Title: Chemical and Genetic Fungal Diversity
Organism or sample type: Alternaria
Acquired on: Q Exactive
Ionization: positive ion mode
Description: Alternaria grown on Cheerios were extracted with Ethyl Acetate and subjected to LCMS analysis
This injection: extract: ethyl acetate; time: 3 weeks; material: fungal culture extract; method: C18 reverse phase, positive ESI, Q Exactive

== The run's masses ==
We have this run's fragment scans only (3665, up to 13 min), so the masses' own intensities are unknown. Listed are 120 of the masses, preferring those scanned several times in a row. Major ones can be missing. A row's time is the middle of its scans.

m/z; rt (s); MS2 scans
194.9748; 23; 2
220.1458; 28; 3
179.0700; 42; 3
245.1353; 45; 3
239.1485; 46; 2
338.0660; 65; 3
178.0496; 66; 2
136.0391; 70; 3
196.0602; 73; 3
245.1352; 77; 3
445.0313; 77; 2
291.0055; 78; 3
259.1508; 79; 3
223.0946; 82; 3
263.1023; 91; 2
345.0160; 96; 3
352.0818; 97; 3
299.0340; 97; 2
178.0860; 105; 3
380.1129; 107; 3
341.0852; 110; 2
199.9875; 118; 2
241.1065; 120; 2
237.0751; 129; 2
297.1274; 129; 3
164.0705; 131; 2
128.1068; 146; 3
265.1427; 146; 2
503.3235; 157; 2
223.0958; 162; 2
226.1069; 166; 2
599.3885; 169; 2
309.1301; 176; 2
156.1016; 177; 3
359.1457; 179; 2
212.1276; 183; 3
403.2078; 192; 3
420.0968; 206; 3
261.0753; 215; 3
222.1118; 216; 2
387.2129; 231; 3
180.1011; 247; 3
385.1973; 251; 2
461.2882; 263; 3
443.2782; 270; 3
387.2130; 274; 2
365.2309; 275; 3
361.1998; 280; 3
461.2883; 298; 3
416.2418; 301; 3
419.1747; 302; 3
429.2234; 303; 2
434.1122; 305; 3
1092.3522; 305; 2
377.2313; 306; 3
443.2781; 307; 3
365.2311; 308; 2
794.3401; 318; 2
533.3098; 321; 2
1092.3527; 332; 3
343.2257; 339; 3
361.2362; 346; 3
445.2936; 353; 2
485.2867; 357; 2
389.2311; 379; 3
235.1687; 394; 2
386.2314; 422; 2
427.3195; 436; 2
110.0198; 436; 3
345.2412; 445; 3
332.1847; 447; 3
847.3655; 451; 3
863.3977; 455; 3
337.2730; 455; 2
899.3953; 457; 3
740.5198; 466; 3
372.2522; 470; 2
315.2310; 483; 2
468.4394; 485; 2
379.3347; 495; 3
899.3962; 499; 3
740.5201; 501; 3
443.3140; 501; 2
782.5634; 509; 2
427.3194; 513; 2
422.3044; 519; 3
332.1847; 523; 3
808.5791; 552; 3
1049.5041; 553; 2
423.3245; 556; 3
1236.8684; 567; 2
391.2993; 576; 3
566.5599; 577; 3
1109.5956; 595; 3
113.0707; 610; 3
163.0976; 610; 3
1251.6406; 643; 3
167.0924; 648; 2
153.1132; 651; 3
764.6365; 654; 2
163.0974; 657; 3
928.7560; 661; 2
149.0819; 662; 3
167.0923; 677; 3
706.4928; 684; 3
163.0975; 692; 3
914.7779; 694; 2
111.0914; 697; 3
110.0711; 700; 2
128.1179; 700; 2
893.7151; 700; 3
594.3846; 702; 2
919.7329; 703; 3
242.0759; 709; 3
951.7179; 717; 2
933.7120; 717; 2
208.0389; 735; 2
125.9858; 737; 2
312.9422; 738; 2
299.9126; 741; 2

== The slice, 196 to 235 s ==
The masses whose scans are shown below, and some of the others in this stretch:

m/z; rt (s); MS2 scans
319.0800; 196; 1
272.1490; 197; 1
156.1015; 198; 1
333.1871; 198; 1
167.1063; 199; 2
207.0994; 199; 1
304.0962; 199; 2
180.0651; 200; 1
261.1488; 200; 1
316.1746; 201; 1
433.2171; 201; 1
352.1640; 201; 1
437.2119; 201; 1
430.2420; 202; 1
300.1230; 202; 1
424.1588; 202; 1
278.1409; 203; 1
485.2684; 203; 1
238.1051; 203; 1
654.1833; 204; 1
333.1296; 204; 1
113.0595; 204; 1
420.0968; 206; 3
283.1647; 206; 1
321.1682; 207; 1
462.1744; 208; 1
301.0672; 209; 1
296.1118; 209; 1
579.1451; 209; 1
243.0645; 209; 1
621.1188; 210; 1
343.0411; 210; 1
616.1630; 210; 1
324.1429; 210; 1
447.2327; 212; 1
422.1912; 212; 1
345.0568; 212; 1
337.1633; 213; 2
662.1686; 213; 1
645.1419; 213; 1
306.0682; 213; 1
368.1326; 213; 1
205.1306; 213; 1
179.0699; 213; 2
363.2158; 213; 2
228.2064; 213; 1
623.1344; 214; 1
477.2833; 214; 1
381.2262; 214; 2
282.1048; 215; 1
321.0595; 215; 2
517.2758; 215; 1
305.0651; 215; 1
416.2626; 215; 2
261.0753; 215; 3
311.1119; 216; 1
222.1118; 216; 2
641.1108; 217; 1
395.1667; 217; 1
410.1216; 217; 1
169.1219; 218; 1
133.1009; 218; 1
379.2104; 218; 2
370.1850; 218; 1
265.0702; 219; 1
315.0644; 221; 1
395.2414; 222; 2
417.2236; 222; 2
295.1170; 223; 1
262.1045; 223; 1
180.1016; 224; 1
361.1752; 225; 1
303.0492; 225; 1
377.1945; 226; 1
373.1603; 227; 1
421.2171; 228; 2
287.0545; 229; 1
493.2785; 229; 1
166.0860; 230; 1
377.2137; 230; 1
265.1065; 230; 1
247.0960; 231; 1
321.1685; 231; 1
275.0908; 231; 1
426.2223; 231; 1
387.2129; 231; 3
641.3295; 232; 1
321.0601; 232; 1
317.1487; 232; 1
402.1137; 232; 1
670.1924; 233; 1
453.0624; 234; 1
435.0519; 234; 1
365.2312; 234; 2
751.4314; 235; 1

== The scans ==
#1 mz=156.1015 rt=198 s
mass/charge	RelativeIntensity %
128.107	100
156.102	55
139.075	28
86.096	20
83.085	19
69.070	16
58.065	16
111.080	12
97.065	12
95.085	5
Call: C8H13NO2, [M+H]+: Bemegride or an isomer (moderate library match). CCC1(C)CC(=O)NC(=O)C1.
Peak formulas, by exact mass: 69.070 C5H9+ (loss of C3H5NO2) | 83.085 C6H11+ (loss of C2H3NO2) | 86.096 C5H12N+ (loss of C3H2O2) | 97.065 C6H9O+ (loss of C2H5NO) | 111.080 C7H11O+ (loss of CH3NO) | 128.107 C7H14NO+ (loss of CO) | 139.075 C8H11O2+ (loss of NH3) | 156.102 C8H14NO2+ precursor

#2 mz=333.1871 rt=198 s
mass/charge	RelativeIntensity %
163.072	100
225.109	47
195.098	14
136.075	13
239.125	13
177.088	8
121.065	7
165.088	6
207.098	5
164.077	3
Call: Ion C12H25N6O5+, likely [M+H]+ of C12H24N6O5; structure open. (p = 0.97).
Peak formulas, by exact mass: 121.065 C8H9O+ | 136.075 C8H10NO+ (loss of C4H15N5O4) | 163.072 C6H7N6+ | 165.088 C6H9N6+ | 177.088 C7H9N6+ | 239.125 C9H15N6O2+
Ranked candidates for C12H24N6O5 [M+H]+: COCN(COC)c1nc(NCO)nc(N(COC)COC)n1 47% | COCNc1nc(N(CO)COC)nc(N(COC)COC)n1 30% | other 23%

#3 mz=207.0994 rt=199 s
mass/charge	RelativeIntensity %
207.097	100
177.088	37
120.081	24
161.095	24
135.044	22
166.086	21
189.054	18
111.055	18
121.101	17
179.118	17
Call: Precursor loses CH2O to 177.088. By mass alone: 121.101 C9H13+.

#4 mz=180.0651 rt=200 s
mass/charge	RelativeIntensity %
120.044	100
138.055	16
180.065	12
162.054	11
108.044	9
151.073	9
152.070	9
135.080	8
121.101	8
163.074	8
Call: Ion C9H10NO3+, likely [M+H]+ of C9H9NO3; structure open. (p = 0.97).
Peak formulas, by exact mass: 108.044 C6H6NO+ (loss of C3H4O2) | 120.044 C7H6NO+ (loss of C2H4O2) | 138.055 C7H8NO2+ (loss of C2H2O) | 152.070 C8H10NO2+ (loss of CO) | 162.054 C9H8NO2+ (loss of H2O) | 180.065 C9H10NO3+ precursor
Ranked candidates for C9H9NO3 [M+H]+: N-Acetylanthranilic acid, CC(=O)Nc1ccccc1C(=O)O 52% | 1-(3-hydroxy-3H-2,1-benzoxazol-1-yl)ethanone, CC(=O)N1OC(O)c2ccccc21 7% | other 41%

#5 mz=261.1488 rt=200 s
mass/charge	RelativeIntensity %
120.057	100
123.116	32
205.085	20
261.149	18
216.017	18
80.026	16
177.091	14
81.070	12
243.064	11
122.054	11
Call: Ion formula probably C16H21O3+. A better scan would help confirm this. (p = 0.73).
Peak formulas, by exact mass: 80.026 C5H4O+• | 81.070 C6H9+ (loss of C10H12O3) | 120.057 C8H8O+• | 123.116 C9H15+ (loss of C7H6O3) | 177.091 C11H13O2+ (loss of C5H8O) | 205.085 C12H13O3+ (loss of C4H8) | 261.149 C16H21O3+ precursor

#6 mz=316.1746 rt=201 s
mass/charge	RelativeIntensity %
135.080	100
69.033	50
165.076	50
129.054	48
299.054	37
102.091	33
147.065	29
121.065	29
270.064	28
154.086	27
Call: Composition C15H26NO6+; not identified further. (p = 0.99).
Peak formulas, by exact mass: 69.033 C4H5O+ | 121.065 C8H9O+ (loss of C7H17NO5) | 129.054 C6H9O3+ (loss of C9H17NO3) | 135.080 C9H11O+ (loss of C6H15NO5) | 147.065 C6H11O4+ (loss of C9H15NO2) | 154.086 C8H12NO2+ (loss of C7H14O4) | 165.076 C6H13O5+ (loss of C9H13NO)

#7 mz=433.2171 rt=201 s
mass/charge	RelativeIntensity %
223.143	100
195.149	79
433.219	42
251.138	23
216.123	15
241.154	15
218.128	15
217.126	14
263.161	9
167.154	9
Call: Formula candidates: C20H37N2O4S2+, score 0.10. By mass alone: 167.154 C10H19N2+.

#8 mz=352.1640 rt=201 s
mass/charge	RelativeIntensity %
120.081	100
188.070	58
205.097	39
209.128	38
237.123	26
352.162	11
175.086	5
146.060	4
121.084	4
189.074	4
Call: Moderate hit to H-phe-trp-oh, NC(Cc1ccccc1)C(=O)NC(Cc1c[nH]c2ccccc12)C(=O)O; C20H21N3O3 as [M+H]+. The formula is firmer than the structure.
Peak formulas, by exact mass: 120.081 C8H10N+ | 146.060 C9H8NO+ | 175.086 C10H11N2O+ (loss of C10H11NO2) | 188.070 C11H10NO2+ (loss of C9H12N2O) | 205.097 C11H13N2O2+ (loss of C9H9NO) | 352.162 C20H22N3O3+ precursor

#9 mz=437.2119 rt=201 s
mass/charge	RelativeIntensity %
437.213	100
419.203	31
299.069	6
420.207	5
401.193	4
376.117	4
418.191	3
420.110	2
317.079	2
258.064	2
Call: Ion C21H34NaO8+, likely [M+Na]+ of C21H34O8; structure open. (p = 0.96).
Peak formulas, by exact mass: 419.203 C21H32NaO7+ (loss of H2O) | 437.213 C21H34NaO8+ precursor

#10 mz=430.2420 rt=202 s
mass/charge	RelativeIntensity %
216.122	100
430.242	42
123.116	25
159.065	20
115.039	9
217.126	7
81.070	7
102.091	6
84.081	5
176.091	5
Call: [M+H]+ of C21H35NO8, probably COC(=O)CCC(=O)OCCN1C(C)(C)CC(OC(=O)CCC(=O)OC)CC1(C)C. (p = 0.78). Likely class: Carboxylic acids and derivatives.
Peak formulas, by exact mass: 81.070 C6H9+ | 84.081 C5H10N+ tetrahydropyridinium (piperidine type) | 102.091 C5H12NO+ | 115.039 C5H7O3+ (*C(=O)CCC(=O)OC) | 123.116 C9H15+ | 159.065 C7H11O4+ (*CCOC(=O)CCC(=O)OC) | 176.091 C7H14NO4+ | 216.122 C10H18NO4+ | 430.242 C21H36NO8+ precursor
Ranked candidates for C21H35NO8 [M+H]+: COC(=O)CCC(=O)OCCN1C(C)(C)CC(OC(=O)CCC(=O)OC)CC1(C)C 78% | other 22%

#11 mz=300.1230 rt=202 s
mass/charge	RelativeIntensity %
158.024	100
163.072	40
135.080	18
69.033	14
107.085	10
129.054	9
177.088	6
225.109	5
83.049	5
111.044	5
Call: Ion formula probably C17H18NO4+. The call may need more than this one scan. (p = 0.50).
Peak formulas, by exact mass: 69.033 C4H5O+ | 83.049 C5H7O+ | 107.085 C8H11+ (loss of C9H7NO4) | 111.044 C6H7O2+ (loss of C11H11NO2) | 129.054 C6H9O3+ (loss of C11H9NO) | 135.080 C9H11O+ (loss of C8H7NO3)

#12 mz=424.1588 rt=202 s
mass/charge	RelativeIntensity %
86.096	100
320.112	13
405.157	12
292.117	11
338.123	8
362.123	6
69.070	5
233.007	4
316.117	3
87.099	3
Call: Ion C20H26NO9+, likely [M+H]+ of C20H25NO9; structure open. (p = 0.95).
Peak formulas, by exact mass: 69.070 C5H9+ | 86.096 C5H12N+ | 292.117 C15H18NO5+ (loss of C5H8O4) | 320.112 C16H18NO6+ (loss of C4H8O3) | 338.123 C16H20NO7+ (loss of C4H6O2) | 362.123 C18H20NO7+ (loss of C2H6O2)

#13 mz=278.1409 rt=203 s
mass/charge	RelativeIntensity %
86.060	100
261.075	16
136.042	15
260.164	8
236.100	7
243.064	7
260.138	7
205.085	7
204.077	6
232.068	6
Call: By mass alone: 86.060 C4H8NO+.

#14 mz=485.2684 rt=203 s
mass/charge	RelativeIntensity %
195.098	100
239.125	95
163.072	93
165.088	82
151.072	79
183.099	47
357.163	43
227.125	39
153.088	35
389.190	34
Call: Unknown.

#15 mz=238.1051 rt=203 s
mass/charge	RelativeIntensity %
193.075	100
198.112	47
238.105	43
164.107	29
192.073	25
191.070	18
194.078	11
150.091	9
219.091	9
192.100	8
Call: By mass alone: 164.107 C10H14NO+, 150.091 C9H12NO+.

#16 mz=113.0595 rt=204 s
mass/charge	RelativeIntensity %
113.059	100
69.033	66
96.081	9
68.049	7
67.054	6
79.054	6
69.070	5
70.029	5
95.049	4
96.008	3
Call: Tentatively (Hydroxyethyl)methacrylate, C=C(C)C(=O)OCCO (C6H10O3, [M+H-H2O]+). (p = 0.67).
Peak formulas, by exact mass: 67.054 C5H7+ (loss of CH2O2) | 69.033 C4H5O+ (loss of C2H4O) | 69.070 C5H9+ (loss of CO2) | 95.049 C6H7O+ (loss of H2O) | 113.059 C6H9O2+ precursor
Ranked candidates for C6H10O3 [M+H-H2O]+: (Hydroxyethyl)methacrylate, C=C(C)C(=O)OCCO 67% | other 33%

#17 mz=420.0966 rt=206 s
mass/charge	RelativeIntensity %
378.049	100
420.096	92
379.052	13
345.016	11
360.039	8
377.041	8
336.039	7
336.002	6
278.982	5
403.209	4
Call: Likely iron adduct ion: FeC18H24N2O6+. (p = 0.83)

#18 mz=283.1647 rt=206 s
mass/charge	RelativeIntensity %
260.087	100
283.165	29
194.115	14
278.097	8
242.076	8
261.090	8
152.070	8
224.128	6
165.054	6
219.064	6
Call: Ion formula probably C14H23N2O4+. This ion alone may not settle the call. Much of the strong signal is not assigned to this ion.

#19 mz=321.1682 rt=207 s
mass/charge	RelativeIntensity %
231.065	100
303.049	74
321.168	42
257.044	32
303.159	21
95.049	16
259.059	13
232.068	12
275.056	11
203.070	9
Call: Composition C18H25O5+; not identified further. A better scan would help confirm this. Much of the strong signal is not assigned to this ion.

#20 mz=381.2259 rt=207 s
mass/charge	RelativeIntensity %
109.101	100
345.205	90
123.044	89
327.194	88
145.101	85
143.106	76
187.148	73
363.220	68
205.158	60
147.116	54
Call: Precursor loses 2 H2O to 345.205, 3 H2O to 327.194. By mass alone: 147.116 C11H15+, 145.101 C11H13+, 143.106 C8H15O2+, 123.044 C7H7O2+, 109.101 C8H13+.

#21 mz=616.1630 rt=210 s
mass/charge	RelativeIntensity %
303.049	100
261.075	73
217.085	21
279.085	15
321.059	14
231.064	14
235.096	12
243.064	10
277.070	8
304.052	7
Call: Ion C29H30NO14+, likely [M+NH4]+ of C29H26O14; structure open. A better scan would help confirm this. (p = 0.76).
Peak formulas, by exact mass: 217.085 C13H13O3+ | 231.064 C13H11O4+ | 235.096 C13H15O4+ | 243.064 C14H11O4+ | 261.075 C14H13O5+ | 277.070 C14H13O6+ | 279.085 C14H15O6+ | 303.049 C15H11O7+ | 321.059 C15H13O8+

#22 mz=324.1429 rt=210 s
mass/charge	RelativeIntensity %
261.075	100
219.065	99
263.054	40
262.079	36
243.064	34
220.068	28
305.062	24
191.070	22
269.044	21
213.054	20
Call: Ion formula probably C16H22NO6+. (p = 0.68).
Peak formulas, by exact mass: 191.070 C11H11O3+ (loss of C5H11NO3) | 213.054 C13H9O3+ | 219.065 C12H11O4+ (loss of C4H11NO2) | 243.064 C14H11O4+ | 261.075 C14H13O5+

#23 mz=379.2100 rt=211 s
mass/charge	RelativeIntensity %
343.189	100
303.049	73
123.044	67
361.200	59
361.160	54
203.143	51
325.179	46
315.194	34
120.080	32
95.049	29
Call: Precursor loses H2O to 361.200, 2 H2O to 343.189, 3 H2O to 325.179, CH2O2 + H2O to 315.194. By mass alone: 123.044 C7H7O2+, 120.080 C8H10N+, 95.049 C6H7O+.

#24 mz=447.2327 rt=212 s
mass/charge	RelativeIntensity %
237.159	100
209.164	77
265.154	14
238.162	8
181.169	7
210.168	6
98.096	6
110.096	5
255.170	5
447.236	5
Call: Formula candidates: C20H35N2O9+, score 0.58. Assuming C20H35N2O9+: fragment formulas: 265.154 C14H21N2O3+, 255.170 C13H23N2O3+, 237.159 C13H21N2O2+, 209.164 C12H21N2O+, 181.169 C11H21N2+, 110.096 C7H12N+, 98.096 C6H12N+.

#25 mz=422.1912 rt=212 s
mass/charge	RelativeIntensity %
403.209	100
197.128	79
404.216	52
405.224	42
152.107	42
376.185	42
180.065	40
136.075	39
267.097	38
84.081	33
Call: Precursor loses CH2O2 to 376.185. By mass alone: 152.107 C9H14NO+, 136.075 C8H10NO+, 84.081 C5H10N+.

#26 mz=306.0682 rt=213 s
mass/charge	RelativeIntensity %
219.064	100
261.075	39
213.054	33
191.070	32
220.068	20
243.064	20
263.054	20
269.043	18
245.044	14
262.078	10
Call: Ion C15H13O7+, likely [M+H]+ of C15H12O7; structure open. The selected precursor is its M+1 isotope peak. (p = 0.74)

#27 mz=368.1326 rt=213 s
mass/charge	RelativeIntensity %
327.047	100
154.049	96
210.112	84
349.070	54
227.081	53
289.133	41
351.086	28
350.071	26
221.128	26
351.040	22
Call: Ion formula probably C17H22NO8+. A better scan would help confirm this.

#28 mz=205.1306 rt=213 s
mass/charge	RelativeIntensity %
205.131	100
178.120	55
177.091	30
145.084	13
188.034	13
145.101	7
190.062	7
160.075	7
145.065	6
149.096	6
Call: Ion formula probably C10H18N2NaO+. A better scan would help confirm this.

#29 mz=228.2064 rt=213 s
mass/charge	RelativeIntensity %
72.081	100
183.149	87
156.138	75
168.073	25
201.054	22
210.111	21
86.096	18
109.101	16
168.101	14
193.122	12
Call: Composition C12H26N3O+; not identified further. A better scan would help confirm this. (p = 0.94).
Peak formulas, by exact mass: 72.081 C4H10N+ (loss of C8H16N2O) | 86.096 C5H12N+ (loss of C7H14N2O) | 109.101 C8H13+ (loss of C4H13N3O) | 156.138 C9H18NO+ (loss of C3H8N2) | 183.149 C10H19N2O+ (loss of C2H7N)

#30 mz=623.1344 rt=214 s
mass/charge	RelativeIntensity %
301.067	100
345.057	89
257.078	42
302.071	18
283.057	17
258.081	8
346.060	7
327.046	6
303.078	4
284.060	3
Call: Ion formula probably C29H28NaO14+. This ion alone may not settle the call. (p = 0.73).
Peak formulas, by exact mass: 257.078 C13H14NaO4+ | 283.057 C14H12NaO5+ | 301.067 C14H14NaO6+ | 327.046 C15H12NaO7+ | 345.057 C15H14NaO8+

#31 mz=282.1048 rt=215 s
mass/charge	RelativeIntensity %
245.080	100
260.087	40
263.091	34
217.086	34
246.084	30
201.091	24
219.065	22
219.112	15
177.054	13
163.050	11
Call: Ion formula probably C14H17O6+. The selected precursor is its M+1 isotope peak. (p = 0.84)

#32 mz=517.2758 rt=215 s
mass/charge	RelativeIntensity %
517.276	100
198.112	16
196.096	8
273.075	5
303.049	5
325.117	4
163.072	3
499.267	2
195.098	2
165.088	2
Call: Composition C27H42NaO8+; not identified further. This ion alone may not settle the call.

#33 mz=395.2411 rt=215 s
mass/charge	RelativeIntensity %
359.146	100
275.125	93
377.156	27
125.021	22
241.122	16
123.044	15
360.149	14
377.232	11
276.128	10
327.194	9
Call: Ion formula probably C22H35O6+. A better scan would help confirm this. Much of the strong signal is not assigned to this ion.

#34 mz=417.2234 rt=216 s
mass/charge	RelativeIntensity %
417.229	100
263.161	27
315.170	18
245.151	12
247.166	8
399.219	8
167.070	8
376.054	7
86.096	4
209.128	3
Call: By mass alone: 86.096 C5H12N+.

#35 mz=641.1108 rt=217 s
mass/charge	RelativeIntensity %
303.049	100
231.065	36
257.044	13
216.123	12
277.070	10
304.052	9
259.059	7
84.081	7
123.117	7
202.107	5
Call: Ion formula probably C30H25O16+. (p = 0.85).
Peak formulas, by exact mass: 231.065 C13H11O4+ | 257.044 C14H9O5+ | 259.059 C14H11O5+ | 277.070 C14H13O6+ | 303.049 C15H11O7+

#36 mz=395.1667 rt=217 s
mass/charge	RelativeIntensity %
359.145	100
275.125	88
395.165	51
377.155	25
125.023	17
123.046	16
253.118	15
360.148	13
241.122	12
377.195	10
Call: Composition C18H28NaO8+; not identified further. This ion alone may not settle the call. (p = 0.92).
Peak formulas, by exact mass: 125.023 C6H5O3+ | 241.122 C16H17O2+ | 275.125 C14H20NaO4+ (loss of C4H8O4) | 377.155 C18H26NaO7+ (loss of H2O) | 395.165 C18H28NaO8+ precursor

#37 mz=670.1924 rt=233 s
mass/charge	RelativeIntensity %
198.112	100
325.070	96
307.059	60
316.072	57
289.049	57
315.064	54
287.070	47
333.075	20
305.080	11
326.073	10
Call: Formula candidates: C24H36N3O19+, score 0.11.

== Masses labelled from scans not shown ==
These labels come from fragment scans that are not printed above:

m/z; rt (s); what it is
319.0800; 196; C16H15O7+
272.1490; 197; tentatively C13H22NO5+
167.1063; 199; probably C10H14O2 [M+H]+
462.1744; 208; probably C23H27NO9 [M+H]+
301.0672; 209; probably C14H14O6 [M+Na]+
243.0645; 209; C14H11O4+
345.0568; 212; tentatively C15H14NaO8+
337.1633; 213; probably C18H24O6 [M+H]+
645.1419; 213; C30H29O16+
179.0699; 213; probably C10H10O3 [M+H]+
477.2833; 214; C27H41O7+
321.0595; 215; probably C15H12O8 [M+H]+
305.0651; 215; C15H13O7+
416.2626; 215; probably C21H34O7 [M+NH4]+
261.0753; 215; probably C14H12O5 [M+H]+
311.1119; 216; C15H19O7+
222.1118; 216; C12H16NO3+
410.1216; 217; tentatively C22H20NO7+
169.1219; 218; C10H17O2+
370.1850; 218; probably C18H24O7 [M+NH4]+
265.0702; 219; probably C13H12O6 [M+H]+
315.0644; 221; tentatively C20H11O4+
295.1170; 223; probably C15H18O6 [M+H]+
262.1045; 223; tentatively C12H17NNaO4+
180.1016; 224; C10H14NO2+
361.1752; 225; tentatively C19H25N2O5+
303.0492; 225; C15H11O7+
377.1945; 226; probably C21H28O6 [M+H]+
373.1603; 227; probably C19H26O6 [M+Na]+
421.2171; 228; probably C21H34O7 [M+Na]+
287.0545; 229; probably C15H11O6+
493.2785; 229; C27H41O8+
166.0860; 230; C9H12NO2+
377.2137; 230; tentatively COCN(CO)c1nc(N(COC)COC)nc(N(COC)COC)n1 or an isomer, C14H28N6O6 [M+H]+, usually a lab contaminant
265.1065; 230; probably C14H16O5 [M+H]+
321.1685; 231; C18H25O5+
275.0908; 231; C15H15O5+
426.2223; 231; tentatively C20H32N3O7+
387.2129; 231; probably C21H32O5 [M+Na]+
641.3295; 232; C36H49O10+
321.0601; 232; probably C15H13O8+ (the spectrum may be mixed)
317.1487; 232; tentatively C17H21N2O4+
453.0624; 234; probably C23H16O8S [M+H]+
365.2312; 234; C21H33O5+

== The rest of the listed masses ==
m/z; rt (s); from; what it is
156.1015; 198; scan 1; tentatively Bemegride or an isomer, C8H13NO2 [M+H]+
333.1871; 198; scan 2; probably C12H24N6O5 [M+H]+
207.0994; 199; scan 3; no label
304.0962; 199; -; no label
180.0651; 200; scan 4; probably C9H9NO3 [M+H]+
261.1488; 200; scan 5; tentatively C16H21O3+
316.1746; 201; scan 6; C15H26NO6+
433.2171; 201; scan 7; no label
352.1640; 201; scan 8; tentatively H-phe-trp-oh or an isomer, C20H21N3O3 [M+H]+
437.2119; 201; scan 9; probably C21H34O8 [M+Na]+
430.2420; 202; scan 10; likely COC(=O)CCC(=O)OCCN1C(C)(C)CC(OC(=O)CCC(=O)OC)CC1(C)C, C21H35NO8 [M+H]+, usually a lab contaminant
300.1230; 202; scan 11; tentatively C17H18NO4+
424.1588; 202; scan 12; probably C20H25NO9 [M+H]+
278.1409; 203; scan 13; no label
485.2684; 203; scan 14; no label
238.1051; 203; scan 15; no label
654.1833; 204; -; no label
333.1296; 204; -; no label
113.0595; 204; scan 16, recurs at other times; tentatively (Hydroxyethyl)methacrylate, C6H10O3 [M+H-H2O]+, usually a lab contaminant (perhaps background, or a peak's tail)
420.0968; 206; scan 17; probably an iron adduct ion
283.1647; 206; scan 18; tentatively C14H23N2O4+ (the spectrum may be mixed)
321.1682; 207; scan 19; probably C18H25O5+ (the spectrum may be mixed)
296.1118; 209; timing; probably [M+NH4]+ of the molecule that gives 301.0672 (C14H14O6)
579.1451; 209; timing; probably [2M+Na]+ of the molecule that gives 301.0672 (C14H14O6)
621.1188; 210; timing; probably [M+Na]+ of the molecule that gives 616.1630 (C29H26O14)
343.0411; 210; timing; probably [M+Na]+ of the molecule that gives 321.0595 (C15H12O8)
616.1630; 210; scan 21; probably C29H26O14 [M+NH4]+
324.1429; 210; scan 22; tentatively C16H22NO6+
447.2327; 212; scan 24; no label
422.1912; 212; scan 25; no label
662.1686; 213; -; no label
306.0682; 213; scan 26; perhaps an isotope peak of C15H13O7+
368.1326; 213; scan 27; tentatively C17H22NO8+
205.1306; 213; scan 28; tentatively C10H18N2NaO+
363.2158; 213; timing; probably [M+H-2H2O]+ of the molecule that gives 416.2626 (C21H34O7)
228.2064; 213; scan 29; probably C12H26N3O+
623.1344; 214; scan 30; tentatively C29H28NaO14+
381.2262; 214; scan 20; no label
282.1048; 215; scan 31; perhaps an isotope peak of C14H17O6+
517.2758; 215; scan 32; probably C27H42NaO8+
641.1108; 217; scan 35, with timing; probably [2M+H]+ of the molecule that gives 321.0595 (C15H12O8)
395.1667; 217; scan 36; probably C18H28NaO8+
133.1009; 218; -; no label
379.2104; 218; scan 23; no label
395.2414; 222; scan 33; tentatively C22H35O6+ (the spectrum may be mixed)
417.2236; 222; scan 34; no label
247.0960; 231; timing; probably [M+H-H2O]+ of the molecule that gives 265.1065 (C14H16O5)
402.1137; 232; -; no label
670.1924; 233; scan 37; no label
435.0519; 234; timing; probably [M+H-H2O]+ of the molecule that gives 453.0624 (C23H16O8S)
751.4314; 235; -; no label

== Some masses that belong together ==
- At 209 s, 3 masses probably come from one molecule, C14H14O6: 301.0672 [M+Na]+, 296.1118 [M+NH4]+ and 579.1451 [2M+Na]+.
- At 210 s, 2 masses probably come from one molecule, C29H26O14: 616.1630 [M+NH4]+ and 621.1188 [M+Na]+.
- At 215 s, 3 masses probably come from one molecule, C15H12O8: 321.0595 [M+H]+, 343.0411 [M+Na]+ and 641.1108 [2M+H]+.
- At 215 s, 2 masses probably come from one molecule, C21H34O7: 416.2626 [M+NH4]+ and 363.2158 [M+H-2H2O]+.
- At 230 s, 2 masses probably come from one molecule, C14H16O5: 265.1065 [M+H]+ and 247.0960 [M+H-H2O]+.
- At 234 s, 2 masses probably come from one molecule, C23H16O8S: 453.0624 [M+H]+ and 435.0519 [M+H-H2O]+.